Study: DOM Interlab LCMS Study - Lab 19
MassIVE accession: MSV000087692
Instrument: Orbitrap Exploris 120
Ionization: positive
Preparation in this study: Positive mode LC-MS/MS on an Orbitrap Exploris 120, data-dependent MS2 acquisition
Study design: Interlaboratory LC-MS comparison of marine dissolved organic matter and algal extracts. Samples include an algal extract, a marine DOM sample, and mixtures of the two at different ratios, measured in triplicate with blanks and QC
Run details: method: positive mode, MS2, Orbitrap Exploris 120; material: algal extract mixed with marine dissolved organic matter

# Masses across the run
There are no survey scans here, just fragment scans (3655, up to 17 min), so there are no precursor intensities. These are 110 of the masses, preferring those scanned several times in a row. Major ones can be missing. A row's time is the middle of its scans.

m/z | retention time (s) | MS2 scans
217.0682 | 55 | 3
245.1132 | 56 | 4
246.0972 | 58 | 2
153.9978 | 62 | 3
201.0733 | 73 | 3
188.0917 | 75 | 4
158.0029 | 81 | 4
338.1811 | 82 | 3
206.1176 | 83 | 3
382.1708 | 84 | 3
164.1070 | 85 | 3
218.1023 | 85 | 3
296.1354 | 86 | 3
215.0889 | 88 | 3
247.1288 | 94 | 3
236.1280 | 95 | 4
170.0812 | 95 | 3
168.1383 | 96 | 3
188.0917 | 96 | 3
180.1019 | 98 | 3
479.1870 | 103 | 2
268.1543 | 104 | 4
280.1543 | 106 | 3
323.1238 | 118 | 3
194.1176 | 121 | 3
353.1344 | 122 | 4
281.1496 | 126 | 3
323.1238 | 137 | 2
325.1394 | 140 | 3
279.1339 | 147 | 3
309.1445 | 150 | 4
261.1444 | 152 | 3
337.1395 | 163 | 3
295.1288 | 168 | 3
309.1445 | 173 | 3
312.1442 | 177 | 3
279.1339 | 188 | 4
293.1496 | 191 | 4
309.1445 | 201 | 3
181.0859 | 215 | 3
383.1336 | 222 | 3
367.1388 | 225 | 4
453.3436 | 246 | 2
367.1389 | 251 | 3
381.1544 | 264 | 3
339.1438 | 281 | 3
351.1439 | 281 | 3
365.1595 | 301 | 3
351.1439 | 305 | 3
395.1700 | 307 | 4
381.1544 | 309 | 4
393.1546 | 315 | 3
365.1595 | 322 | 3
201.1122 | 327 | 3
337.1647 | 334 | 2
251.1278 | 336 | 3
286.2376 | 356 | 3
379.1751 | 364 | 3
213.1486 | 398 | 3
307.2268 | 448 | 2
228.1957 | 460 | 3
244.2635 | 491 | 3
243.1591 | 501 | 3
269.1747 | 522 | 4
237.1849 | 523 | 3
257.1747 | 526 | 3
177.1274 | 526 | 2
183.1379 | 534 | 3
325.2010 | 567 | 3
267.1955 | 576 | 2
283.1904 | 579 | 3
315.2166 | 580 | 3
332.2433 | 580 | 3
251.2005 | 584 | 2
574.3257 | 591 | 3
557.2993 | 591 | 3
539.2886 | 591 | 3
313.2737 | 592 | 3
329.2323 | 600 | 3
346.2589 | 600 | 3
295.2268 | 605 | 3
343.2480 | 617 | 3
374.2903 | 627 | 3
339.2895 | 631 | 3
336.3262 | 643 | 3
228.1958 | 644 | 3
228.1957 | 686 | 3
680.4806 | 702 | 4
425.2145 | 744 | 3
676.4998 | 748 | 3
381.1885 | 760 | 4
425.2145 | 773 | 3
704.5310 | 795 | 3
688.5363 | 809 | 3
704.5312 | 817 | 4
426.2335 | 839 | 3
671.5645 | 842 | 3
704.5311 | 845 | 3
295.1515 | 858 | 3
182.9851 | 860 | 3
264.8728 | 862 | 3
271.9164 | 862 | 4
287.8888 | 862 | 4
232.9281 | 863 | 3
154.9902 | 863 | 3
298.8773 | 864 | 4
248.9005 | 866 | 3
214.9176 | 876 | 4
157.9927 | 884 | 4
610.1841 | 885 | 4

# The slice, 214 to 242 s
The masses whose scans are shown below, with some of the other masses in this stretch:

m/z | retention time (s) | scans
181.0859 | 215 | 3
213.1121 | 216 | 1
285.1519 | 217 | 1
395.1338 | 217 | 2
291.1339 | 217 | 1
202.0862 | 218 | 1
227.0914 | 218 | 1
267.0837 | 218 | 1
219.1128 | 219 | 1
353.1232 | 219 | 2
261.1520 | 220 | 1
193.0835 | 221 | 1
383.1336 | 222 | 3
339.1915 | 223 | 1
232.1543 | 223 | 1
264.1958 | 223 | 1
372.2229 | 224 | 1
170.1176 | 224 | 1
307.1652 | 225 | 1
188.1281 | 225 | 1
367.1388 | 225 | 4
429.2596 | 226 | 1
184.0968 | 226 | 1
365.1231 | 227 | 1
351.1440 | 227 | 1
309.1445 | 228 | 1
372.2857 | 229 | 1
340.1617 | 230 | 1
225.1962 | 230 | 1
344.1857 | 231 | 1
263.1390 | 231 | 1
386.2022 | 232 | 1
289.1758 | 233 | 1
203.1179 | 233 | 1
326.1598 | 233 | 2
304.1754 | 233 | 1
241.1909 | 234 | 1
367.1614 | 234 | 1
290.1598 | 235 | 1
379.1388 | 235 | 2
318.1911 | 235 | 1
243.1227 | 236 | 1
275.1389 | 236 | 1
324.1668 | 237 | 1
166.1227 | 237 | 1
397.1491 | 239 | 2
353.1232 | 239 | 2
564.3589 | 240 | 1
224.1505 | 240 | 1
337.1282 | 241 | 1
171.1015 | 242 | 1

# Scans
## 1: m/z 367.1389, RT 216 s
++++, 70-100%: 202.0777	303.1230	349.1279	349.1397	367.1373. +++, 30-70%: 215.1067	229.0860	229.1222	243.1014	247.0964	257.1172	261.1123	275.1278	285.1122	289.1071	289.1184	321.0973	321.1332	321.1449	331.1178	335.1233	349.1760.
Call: Ion C18H23O8+, likely [M+H]+ of C18H22O8; structure open. Estimated probability 0.89.
Peaks: m/z 367.1373 C18H23O8+ (precursor); m/z 349.1279 C18H21O7+ (loss of H2O); m/z 331.1178 C18H19O6+ (loss of 2 H2O); m/z 321.1332 C17H21O6+ (loss of CH2O2); m/z 321.0973 C16H17O7+ (loss of C2H6O); m/z 303.1230 C17H19O5+ (loss of CH2O2 + H2O); m/z 289.1071 C16H17O5+ (loss of C2H6O3); m/z 285.1122 C17H17O4+; m/z 275.1278 C16H19O4+ (loss of C2H4O4); m/z 261.1123 C15H17O4+ (loss of C3H6O4); m/z 257.1172 C16H17O3+ (loss of C2H6O5); m/z 247.0964 C14H15O4+ (loss of C4H8O4); m/z 243.1014 C15H15O3+ (loss of C3H8O5); m/z 229.1222 C15H17O2+ (loss of C3H6O6); m/z 229.0860 C14H13O3+ (loss of C4H10O5); m/z 215.1067 C14H15O2+ (loss of C4H8O6)

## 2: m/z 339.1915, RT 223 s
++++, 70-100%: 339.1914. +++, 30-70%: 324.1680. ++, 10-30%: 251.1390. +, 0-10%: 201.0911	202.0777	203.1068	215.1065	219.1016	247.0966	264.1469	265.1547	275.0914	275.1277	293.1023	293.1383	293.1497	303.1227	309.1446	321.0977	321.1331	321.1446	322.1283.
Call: Best ion formula, uncertain: C17H27N2O5+. This scan alone may not settle the call. Estimated probability 0.77.
Peaks: m/z 339.1914 C17H27N2O5+ (precursor); m/z 324.1680 C16H24N2O5+•; m/z 309.1446 C15H21N2O5+ (loss of C2H6); m/z 293.1497 C15H21N2O4+ (loss of C2H6O); m/z 293.1383 C16H21O5+ (loss of CH6N2); m/z 275.1277 C16H19O4+; m/z 265.1547 C14H21N2O3+ (loss of C3H6O2); m/z 251.1390 C13H19N2O3+ (loss of C4H8O2); m/z 247.0966 C14H15O4+; m/z 215.1065 C14H15O2+

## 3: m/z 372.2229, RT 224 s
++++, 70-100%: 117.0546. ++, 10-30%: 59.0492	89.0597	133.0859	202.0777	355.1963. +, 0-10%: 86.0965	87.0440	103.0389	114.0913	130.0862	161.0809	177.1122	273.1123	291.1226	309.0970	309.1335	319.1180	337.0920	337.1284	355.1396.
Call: Tentatively COC(=O)COCCOCCOCCOCCOCCOCCO or a related isomer (C15H30O9, [M+NH4]+). Estimated probability 0.51.
Structure candidates for C15H30O9 [M+NH4]+, most likely first: 17% COC(=O)COCCOCCOCCOCCOCCOCCO; 4% O=C(O)CCOCCOCCOCCOCCOCCOCCO; 79% none of these
Peaks: m/z 355.1963 C15H31O9+ (loss of NH3); m/z 177.1122 C8H17O4+ (loss of C7H17NO5); m/z 161.0809 C7H13O4+; m/z 133.0859 C6H13O3+; m/z 117.0546 C5H9O3+; m/z 89.0597 C4H9O2+; m/z 59.0492 C3H7O+

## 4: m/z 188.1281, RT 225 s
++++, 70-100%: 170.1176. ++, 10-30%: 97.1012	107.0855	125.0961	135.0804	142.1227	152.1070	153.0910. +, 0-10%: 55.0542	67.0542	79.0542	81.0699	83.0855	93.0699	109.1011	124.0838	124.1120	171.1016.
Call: [M+H]+ of C9H17NO3; best candidate, uncertain: 9-amino-9-oxononanoic acid, NC(=O)CCCCCCCC(=O)O. Estimated probability 0.53. Likely class: Fatty Acyls.
Structure candidates for C9H17NO3 [M+H]+, most likely first: 53% 9-amino-9-oxononanoic acid, NC(=O)CCCCCCCC(=O)O; 7% 8-amino-7-oxononanoic acid, CC(N)C(=O)CCCCCC(=O)O; 5% 8-amino-2-methyl-8-oxooctanoic acid, CC(CCCCCC(N)=O)C(=O)O; 35% none of these
Peaks: m/z 170.1176 C9H16NO2+ (loss of H2O); m/z 153.0910 C9H13O2+ (loss of H2O + NH3); m/z 152.1070 C9H14NO+ (loss of 2 H2O); m/z 142.1227 C8H16NO+ (loss of CH2O2); m/z 135.0804 C9H11O+ (loss of 2 H2O + NH3); m/z 125.0961 C8H13O+ (loss of CH5NO2); m/z 124.1120 C8H14N+ (loss of CH2O2 + H2O); m/z 107.0855 C8H11+; m/z 97.1012 C7H13+ (loss of C2H5NO3); m/z 83.0855 C6H11+ (loss of C3H7NO3)

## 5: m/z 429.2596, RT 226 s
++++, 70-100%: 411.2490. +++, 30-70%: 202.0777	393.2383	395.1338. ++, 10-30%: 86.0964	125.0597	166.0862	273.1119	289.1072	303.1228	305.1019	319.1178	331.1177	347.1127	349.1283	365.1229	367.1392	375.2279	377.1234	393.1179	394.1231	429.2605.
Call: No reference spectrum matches. No confident formula. Losses from the precursor: H2O to 411.2490, 2 H2O to 393.2383, 3 H2O to 375.2279. By mass alone: 166.0862 C9H12NO2+, 125.0597 C7H9O2+, 86.0964 C5H12N+. Often a marker: 86.0964 (leucine or isoleucine immonium); isomers are possible.

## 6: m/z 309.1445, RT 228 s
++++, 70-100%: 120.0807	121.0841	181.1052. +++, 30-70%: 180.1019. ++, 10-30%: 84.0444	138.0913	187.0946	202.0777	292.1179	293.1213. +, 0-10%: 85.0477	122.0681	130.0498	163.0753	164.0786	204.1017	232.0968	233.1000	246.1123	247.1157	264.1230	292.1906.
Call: Ion C15H21N2O5+, likely [M+H]+ of C15H20N2O5; structure open. Some main peaks are unassigned, so the spectrum may be mixed.

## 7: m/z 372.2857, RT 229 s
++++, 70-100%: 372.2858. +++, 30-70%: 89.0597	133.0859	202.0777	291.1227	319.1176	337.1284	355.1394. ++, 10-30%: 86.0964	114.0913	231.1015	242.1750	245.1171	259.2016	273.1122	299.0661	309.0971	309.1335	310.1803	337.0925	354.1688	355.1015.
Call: Ion formula C19H38N3O4+; adduct and structure open. This scan alone may not settle the call.

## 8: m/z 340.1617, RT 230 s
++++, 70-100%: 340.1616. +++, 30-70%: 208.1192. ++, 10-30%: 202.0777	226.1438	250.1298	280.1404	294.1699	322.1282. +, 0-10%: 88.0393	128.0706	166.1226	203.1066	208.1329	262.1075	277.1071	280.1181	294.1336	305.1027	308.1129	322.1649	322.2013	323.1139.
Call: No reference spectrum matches. No confident formula. Losses from the precursor: C2H4O2 to 280.1404, C5H8O4 to 208.1192. By mass alone: 166.1226 C10H16NO+, 128.0706 C6H10NO2+, 88.0393 C3H6NO2+.

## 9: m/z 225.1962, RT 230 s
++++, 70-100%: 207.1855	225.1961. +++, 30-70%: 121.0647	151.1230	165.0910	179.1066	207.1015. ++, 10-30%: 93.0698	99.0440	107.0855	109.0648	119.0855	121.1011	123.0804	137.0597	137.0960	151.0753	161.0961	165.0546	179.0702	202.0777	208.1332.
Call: Ion C13H25N2O+, likely [M+H]+ of C13H24N2O; structure open.

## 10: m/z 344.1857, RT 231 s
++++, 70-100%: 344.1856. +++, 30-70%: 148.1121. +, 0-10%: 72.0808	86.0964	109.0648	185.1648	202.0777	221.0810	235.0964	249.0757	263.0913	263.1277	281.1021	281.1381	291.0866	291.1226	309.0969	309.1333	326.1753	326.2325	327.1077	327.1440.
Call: Best ion formula, uncertain: C20H26NO4+. Estimated probability 0.85.
Peaks: m/z 344.1856 C20H26NO4+ (precursor); m/z 326.1753 C20H24NO3+ (loss of H2O); m/z 263.1277 C15H19O4+ (loss of C5H7N); m/z 235.0964 C13H15O4+ (loss of C7H11N); m/z 148.1121 C10H14N+ (loss of C10H12O4); m/z 86.0964 C5H12N+; m/z 72.0808 C4H10N+

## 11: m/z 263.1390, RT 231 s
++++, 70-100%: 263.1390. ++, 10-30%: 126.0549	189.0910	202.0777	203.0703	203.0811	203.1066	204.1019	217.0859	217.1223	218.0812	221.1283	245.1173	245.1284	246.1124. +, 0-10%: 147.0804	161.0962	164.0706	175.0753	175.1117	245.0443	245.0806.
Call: Best ion formula, uncertain: C14H19N2O3+. Possibly formed in the source. Estimated probability 0.72.
Peaks: m/z 263.1390 C14H19N2O3+ (precursor); m/z 246.1124 C14H16NO3+ (loss of NH3); m/z 245.1284 C14H17N2O2+ (loss of H2O); m/z 221.1283 C12H17N2O2+ (loss of C2H2O); m/z 218.0812 C12H12NO3+ (loss of C2H7N); m/z 217.0859 C13H13O3+ (loss of CH6N2); m/z 204.1019 C12H14NO2+ (loss of C2H5NO); m/z 203.1066 C13H15O2+ (loss of CH4N2O); m/z 203.0811 C11H11N2O2+ (loss of C3H8O); m/z 203.0703 C12H11O3+ (loss of C2H8N2); m/z 189.0910 C12H13O2+ (loss of C2H6N2O); m/z 175.1117 C12H15O+ (loss of C2H4N2O2); m/z 175.0753 C11H11O2+ (loss of C3H8N2O); m/z 164.0706 C9H10NO2+ (loss of C5H9NO); m/z 161.0962 C11H13O+ (loss of C3H6N2O2); m/z 147.0804 C10H11O+ (loss of C4H8N2O2); m/z 126.0549 C6H8NO2+ (loss of C8H11NO)

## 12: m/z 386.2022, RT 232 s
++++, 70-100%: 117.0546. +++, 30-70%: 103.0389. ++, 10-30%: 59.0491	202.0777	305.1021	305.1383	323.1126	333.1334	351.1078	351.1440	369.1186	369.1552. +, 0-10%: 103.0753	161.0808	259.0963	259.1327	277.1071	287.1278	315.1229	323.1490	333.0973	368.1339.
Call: Tentatively COC(=O)COCCOCCOCCOCCOCCOCC(=O)O or a related isomer (C15H28O10, [M+NH4]+).

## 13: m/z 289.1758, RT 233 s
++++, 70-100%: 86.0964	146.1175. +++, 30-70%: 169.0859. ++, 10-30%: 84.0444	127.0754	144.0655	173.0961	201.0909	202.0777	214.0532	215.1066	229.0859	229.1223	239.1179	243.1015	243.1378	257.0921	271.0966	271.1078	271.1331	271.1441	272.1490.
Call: Ion C13H25N2O5+, likely [M+H]+ of C13H24N2O5; structure open. Estimated probability 0.89. Likely class: Carboxylic acids and derivatives.
Peaks: m/z 272.1490 C13H22NO5+ (loss of NH3); m/z 173.0961 C12H13O+; m/z 169.0859 C9H13O3+ (loss of C4H12N2O2); m/z 146.1175 C7H16NO2+ (loss of C6H9NO3); m/z 144.0655 C6H10NO3+ (loss of C7H15NO2); m/z 127.0754 C7H11O2+ (loss of C6H14N2O3); m/z 86.0964 C5H12N+; m/z 84.0444 C4H6NO+

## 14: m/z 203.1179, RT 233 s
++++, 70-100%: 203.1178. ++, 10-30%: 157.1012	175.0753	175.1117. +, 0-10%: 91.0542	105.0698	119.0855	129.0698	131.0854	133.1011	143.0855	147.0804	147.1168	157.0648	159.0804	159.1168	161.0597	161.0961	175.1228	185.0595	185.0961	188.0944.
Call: Ion formula C12H15N2O+; adduct and structure open. Estimated probability 0.97.
Peaks: m/z 203.1178 C12H15N2O+ (precursor); m/z 188.0944 C11H12N2O+•; m/z 175.1228 C11H15N2+ (loss of CO); m/z 161.0961 C11H13O+ (loss of CH2N2); m/z 159.0804 C11H11O+ (loss of CH4N2); m/z 157.0648 C11H9O+ (loss of CH6N2); m/z 147.1168 C11H15+ (loss of CN2O); m/z 147.0804 C10H11O+ (loss of C2H4N2); m/z 143.0855 C11H11+ (loss of CH4N2O); m/z 133.1011 C10H13+ (loss of C2H2N2O); m/z 131.0854 C10H11+ (loss of C2H4N2O); m/z 129.0698 C10H9+ (loss of C2H6N2O); m/z 119.0855 C9H11+ (loss of C3H4N2O); m/z 105.0698 C8H9+ (loss of C4H6N2O); m/z 91.0542 C7H7+ (loss of C5H8N2O)

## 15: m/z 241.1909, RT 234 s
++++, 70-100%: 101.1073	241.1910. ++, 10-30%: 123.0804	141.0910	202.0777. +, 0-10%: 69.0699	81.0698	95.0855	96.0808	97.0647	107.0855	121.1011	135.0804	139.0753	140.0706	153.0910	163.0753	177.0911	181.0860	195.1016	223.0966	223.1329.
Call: Ion C13H25N2O2+, likely [M+H]+ of C13H24N2O2; structure open. Estimated probability 0.85.
Peaks: m/z 241.1910 C13H25N2O2+ (precursor); m/z 153.0910 C9H13O2+ (loss of C4H12N2); m/z 141.0910 C8H13O2+ (loss of C5H12N2); m/z 140.0706 C7H10NO2+ (loss of C6H15N); m/z 139.0753 C8H11O2+ (loss of C5H14N2); m/z 107.0855 C8H11+ (loss of C5H14N2O2); m/z 101.1073 C5H13N2+ (loss of C8H12O2); m/z 97.0647 C6H9O+ (loss of C7H16N2O); m/z 96.0808 C6H10N+ (loss of C7H15NO2); m/z 95.0855 C7H11+ (loss of C6H14N2O2); m/z 81.0698 C6H9+ (loss of C7H16N2O2); m/z 69.0699 C5H9+ (loss of C8H16N2O2)

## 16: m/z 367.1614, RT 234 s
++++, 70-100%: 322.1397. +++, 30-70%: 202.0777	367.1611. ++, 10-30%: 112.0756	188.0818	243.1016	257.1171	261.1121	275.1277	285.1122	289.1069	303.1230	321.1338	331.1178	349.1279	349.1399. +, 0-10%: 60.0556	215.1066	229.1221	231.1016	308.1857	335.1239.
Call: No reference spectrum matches. No confident formula. Losses from the precursor: CH3NO to 322.1397. By mass alone: 112.0756 C6H10NO+.

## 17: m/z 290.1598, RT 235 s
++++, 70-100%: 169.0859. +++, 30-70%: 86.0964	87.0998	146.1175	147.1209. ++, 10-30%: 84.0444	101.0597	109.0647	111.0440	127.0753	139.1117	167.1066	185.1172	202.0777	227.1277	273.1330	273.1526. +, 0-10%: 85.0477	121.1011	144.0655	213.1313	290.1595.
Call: Best ion formula, uncertain: C13H24NO6+. Estimated probability 0.75.
Peaks: m/z 290.1595 C13H24NO6+ (precursor); m/z 273.1330 C13H21O6+ (loss of NH3); m/z 227.1277 C12H19O4+ (loss of CH5NO2); m/z 185.1172 C10H17O3+ (loss of C3H7NO3); m/z 169.0859 C9H13O3+ (loss of C4H11NO3); m/z 167.1066 C10H15O2+ (loss of C3H9NO4); m/z 146.1175 C7H16NO2+ (loss of C6H8O4); m/z 144.0655 C6H10NO3+ (loss of C7H14O3); m/z 139.1117 C9H15O+ (loss of C4H9NO5); m/z 127.0753 C7H11O2+ (loss of C6H13NO4); m/z 111.0440 C6H7O2+ (loss of C7H17NO4); m/z 109.0647 C7H9O+ (loss of C6H15NO5); m/z 101.0597 C5H9O2+ (loss of C8H15NO4); m/z 86.0964 C5H12N+; m/z 84.0444 C4H6NO+

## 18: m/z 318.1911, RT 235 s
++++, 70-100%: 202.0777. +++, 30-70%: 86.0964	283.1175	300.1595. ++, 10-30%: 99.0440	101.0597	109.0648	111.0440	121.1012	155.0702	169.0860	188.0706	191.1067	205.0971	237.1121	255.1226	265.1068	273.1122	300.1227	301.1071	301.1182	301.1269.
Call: Best ion formula, uncertain: C15H28NO6+. This spectrum alone may not be enough to confirm it.

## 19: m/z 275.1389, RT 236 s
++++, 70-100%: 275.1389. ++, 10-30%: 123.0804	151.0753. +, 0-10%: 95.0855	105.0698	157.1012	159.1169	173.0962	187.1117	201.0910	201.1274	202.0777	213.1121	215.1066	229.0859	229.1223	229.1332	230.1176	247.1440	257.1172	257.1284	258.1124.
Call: Best ion formula, uncertain: C15H19N2O3+. Another ion of the same compound would help confirm this. Estimated probability 0.52.
Peaks: m/z 275.1389 C15H19N2O3+ (precursor); m/z 258.1124 C15H16NO3+ (loss of NH3); m/z 257.1284 C15H17N2O2+ (loss of H2O); m/z 247.1440 C14H19N2O2+ (loss of CO); m/z 230.1176 C14H16NO2+ (loss of CH3NO); m/z 229.1332 C14H17N2O+ (loss of CH2O2); m/z 229.0859 C14H13O3+ (loss of CH6N2); m/z 215.1066 C14H15O2+ (loss of CH4N2O); m/z 201.1274 C14H17O+ (loss of CH2N2O2); m/z 201.0910 C13H13O2+ (loss of C2H6N2O); m/z 187.1117 C13H15O+ (loss of C2H4N2O2); m/z 173.0962 C12H13O+ (loss of C3H6N2O2); m/z 159.1169 C12H15+ (loss of C3H4N2O3); m/z 157.1012 C12H13+ (loss of C3H6N2O3); m/z 151.0753 C9H11O2+ (loss of C6H8N2O); m/z 105.0698 C8H9+ (loss of C7H10N2O3); m/z 95.0855 C7H11+ (loss of C8H8N2O3)

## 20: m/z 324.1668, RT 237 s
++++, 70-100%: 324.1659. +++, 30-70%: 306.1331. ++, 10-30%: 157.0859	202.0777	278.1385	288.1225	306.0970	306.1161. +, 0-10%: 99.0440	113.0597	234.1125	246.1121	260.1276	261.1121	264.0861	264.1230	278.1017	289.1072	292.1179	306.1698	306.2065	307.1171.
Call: Probably not a sample metabolite as such: calcium adduct ion, CaC16H30NOS+. Estimated probability 0.63.

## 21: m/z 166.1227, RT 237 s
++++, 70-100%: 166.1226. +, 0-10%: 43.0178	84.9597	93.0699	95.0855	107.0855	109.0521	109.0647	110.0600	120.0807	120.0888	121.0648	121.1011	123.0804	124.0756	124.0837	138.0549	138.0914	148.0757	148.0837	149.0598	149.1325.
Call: Best ion formula, uncertain: C10H16NO+. Estimated probability 0.84.
Peaks: m/z 166.1226 C10H16NO+ (precursor); m/z 138.0914 C8H12NO+ (loss of C2H4); m/z 124.0756 C7H10NO+ (loss of C3H6); m/z 121.0648 C8H9O+ (loss of C2H7N); m/z 120.0807 C8H10N+ (loss of C2H6O); m/z 110.0600 C6H8NO+ (loss of C4H8); m/z 109.0647 C7H9O+ (loss of C3H7N); m/z 109.0521 C6H7NO+•; m/z 107.0855 C8H11+ (loss of C2H5NO); m/z 95.0855 C7H11+ (loss of C3H5NO); m/z 93.0699 C7H9+ (loss of C3H7NO); m/z 43.0178 C2H3O+ (loss of C8H13N)

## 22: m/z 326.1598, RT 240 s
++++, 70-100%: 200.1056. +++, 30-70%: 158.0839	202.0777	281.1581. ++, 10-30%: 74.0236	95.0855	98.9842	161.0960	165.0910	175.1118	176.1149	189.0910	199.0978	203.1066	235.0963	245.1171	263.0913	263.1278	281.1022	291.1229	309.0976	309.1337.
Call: Ion C16H24NO6+, likely [M+H]+ of C16H23NO6; structure open. This scan alone may not settle the call. Estimated probability 0.82.
Peaks: m/z 309.1337 C16H21O6+ (loss of NH3); m/z 291.1229 C16H19O5+ (loss of H2O + NH3); m/z 281.1022 C14H17O6+ (loss of C2H7N); m/z 263.1278 C15H19O4+ (loss of CH5NO2); m/z 263.0913 C14H15O5+; m/z 245.1171 C15H17O3+; m/z 235.0963 C13H15O4+ (loss of C3H9NO2); m/z 203.1066 C13H15O2+ (loss of C3H9NO4); m/z 189.0910 C12H13O2+ (loss of C4H11NO4); m/z 175.1118 C12H15O+ (loss of C4H9NO5); m/z 165.0910 C10H13O2+ (loss of C6H11NO4); m/z 161.0960 C11H13O+ (loss of C5H11NO5); m/z 95.0855 C7H11+; m/z 74.0236 C2H4NO2+

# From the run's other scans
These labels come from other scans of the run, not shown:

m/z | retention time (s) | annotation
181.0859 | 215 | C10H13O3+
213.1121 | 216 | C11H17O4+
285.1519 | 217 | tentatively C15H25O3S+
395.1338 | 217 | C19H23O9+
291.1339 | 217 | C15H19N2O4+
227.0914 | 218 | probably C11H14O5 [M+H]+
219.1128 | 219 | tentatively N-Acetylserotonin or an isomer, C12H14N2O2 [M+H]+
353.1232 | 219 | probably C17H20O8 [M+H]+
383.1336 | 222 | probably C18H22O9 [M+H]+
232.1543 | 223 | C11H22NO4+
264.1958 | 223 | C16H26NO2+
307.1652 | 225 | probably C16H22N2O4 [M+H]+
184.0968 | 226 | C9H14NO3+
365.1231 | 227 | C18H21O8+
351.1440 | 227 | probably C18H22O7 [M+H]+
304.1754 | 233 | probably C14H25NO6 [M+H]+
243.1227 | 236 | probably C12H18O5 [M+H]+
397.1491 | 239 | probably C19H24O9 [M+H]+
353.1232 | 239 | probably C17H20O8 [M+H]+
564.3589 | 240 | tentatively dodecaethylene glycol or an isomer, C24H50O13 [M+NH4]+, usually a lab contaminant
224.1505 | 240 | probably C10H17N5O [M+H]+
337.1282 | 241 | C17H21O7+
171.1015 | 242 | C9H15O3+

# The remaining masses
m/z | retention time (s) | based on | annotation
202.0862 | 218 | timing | probably [M+H-NH3]+ of the molecule that gives 219.1128 (tentatively N-Acetylserotonin or an isomer)
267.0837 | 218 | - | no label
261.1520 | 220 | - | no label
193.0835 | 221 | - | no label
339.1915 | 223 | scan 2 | tentatively C17H27N2O5+
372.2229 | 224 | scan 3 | tentatively COC(=O)COCCOCCOCCOCCOCCOCCO or an isomer, C15H30O9 [M+NH4]+, usually a lab contaminant
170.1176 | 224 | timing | probably [M+H-H2O]+ of the molecule that gives 188.1281 (tentatively 9-amino-9-oxononanoic acid)
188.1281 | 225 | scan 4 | tentatively 9-amino-9-oxononanoic acid, C9H17NO3 [M+H]+
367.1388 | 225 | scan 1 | probably C18H22O8 [M+H]+
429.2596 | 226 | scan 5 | no label
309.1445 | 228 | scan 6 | probably C15H20N2O5 [M+H]+ (the spectrum may be mixed)
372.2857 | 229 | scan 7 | probably C19H38N3O4+
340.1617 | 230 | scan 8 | no label
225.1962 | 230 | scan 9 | probably C13H24N2O [M+H]+
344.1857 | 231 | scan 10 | tentatively C20H26NO4+
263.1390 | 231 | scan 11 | tentatively C14H19N2O3+
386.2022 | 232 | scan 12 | tentatively COC(=O)COCCOCCOCCOCCOCCOCC(=O)O or an isomer, C15H28O10 [M+NH4]+, usually a lab contaminant
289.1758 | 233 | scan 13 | probably C13H24N2O5 [M+H]+
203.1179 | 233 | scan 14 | C12H15N2O+
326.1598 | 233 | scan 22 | probably C16H23NO6 [M+H]+
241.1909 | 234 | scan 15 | probably C13H24N2O2 [M+H]+
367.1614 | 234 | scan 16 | no label
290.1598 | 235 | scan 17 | tentatively C13H24NO6+
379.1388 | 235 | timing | probably [M+H-H2O]+ of the molecule that gives 397.1491 (C19H24O9)
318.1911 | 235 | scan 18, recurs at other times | tentatively C15H28NO6+ (perhaps background, or a peak's tail)
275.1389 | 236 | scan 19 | tentatively C15H19N2O3+
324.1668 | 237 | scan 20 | probably a calcium adduct ion
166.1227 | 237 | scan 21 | tentatively C10H16NO+

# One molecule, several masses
- At 219 s, 2 masses probably come from one molecule, tentatively N-Acetylserotonin or an isomer (C12H14N2O2): 219.1128 [M+H]+ and 202.0862 [M+H-NH3]+.
- At 225 s, 2 masses probably come from one molecule, tentatively 9-amino-9-oxononanoic acid (C9H17NO3): 188.1281 [M+H]+ and 170.1176 [M+H-H2O]+.
- At 239 s, 2 masses probably come from one molecule, C19H24O9: 397.1491 [M+H]+ and 379.1388 [M+H-H2O]+.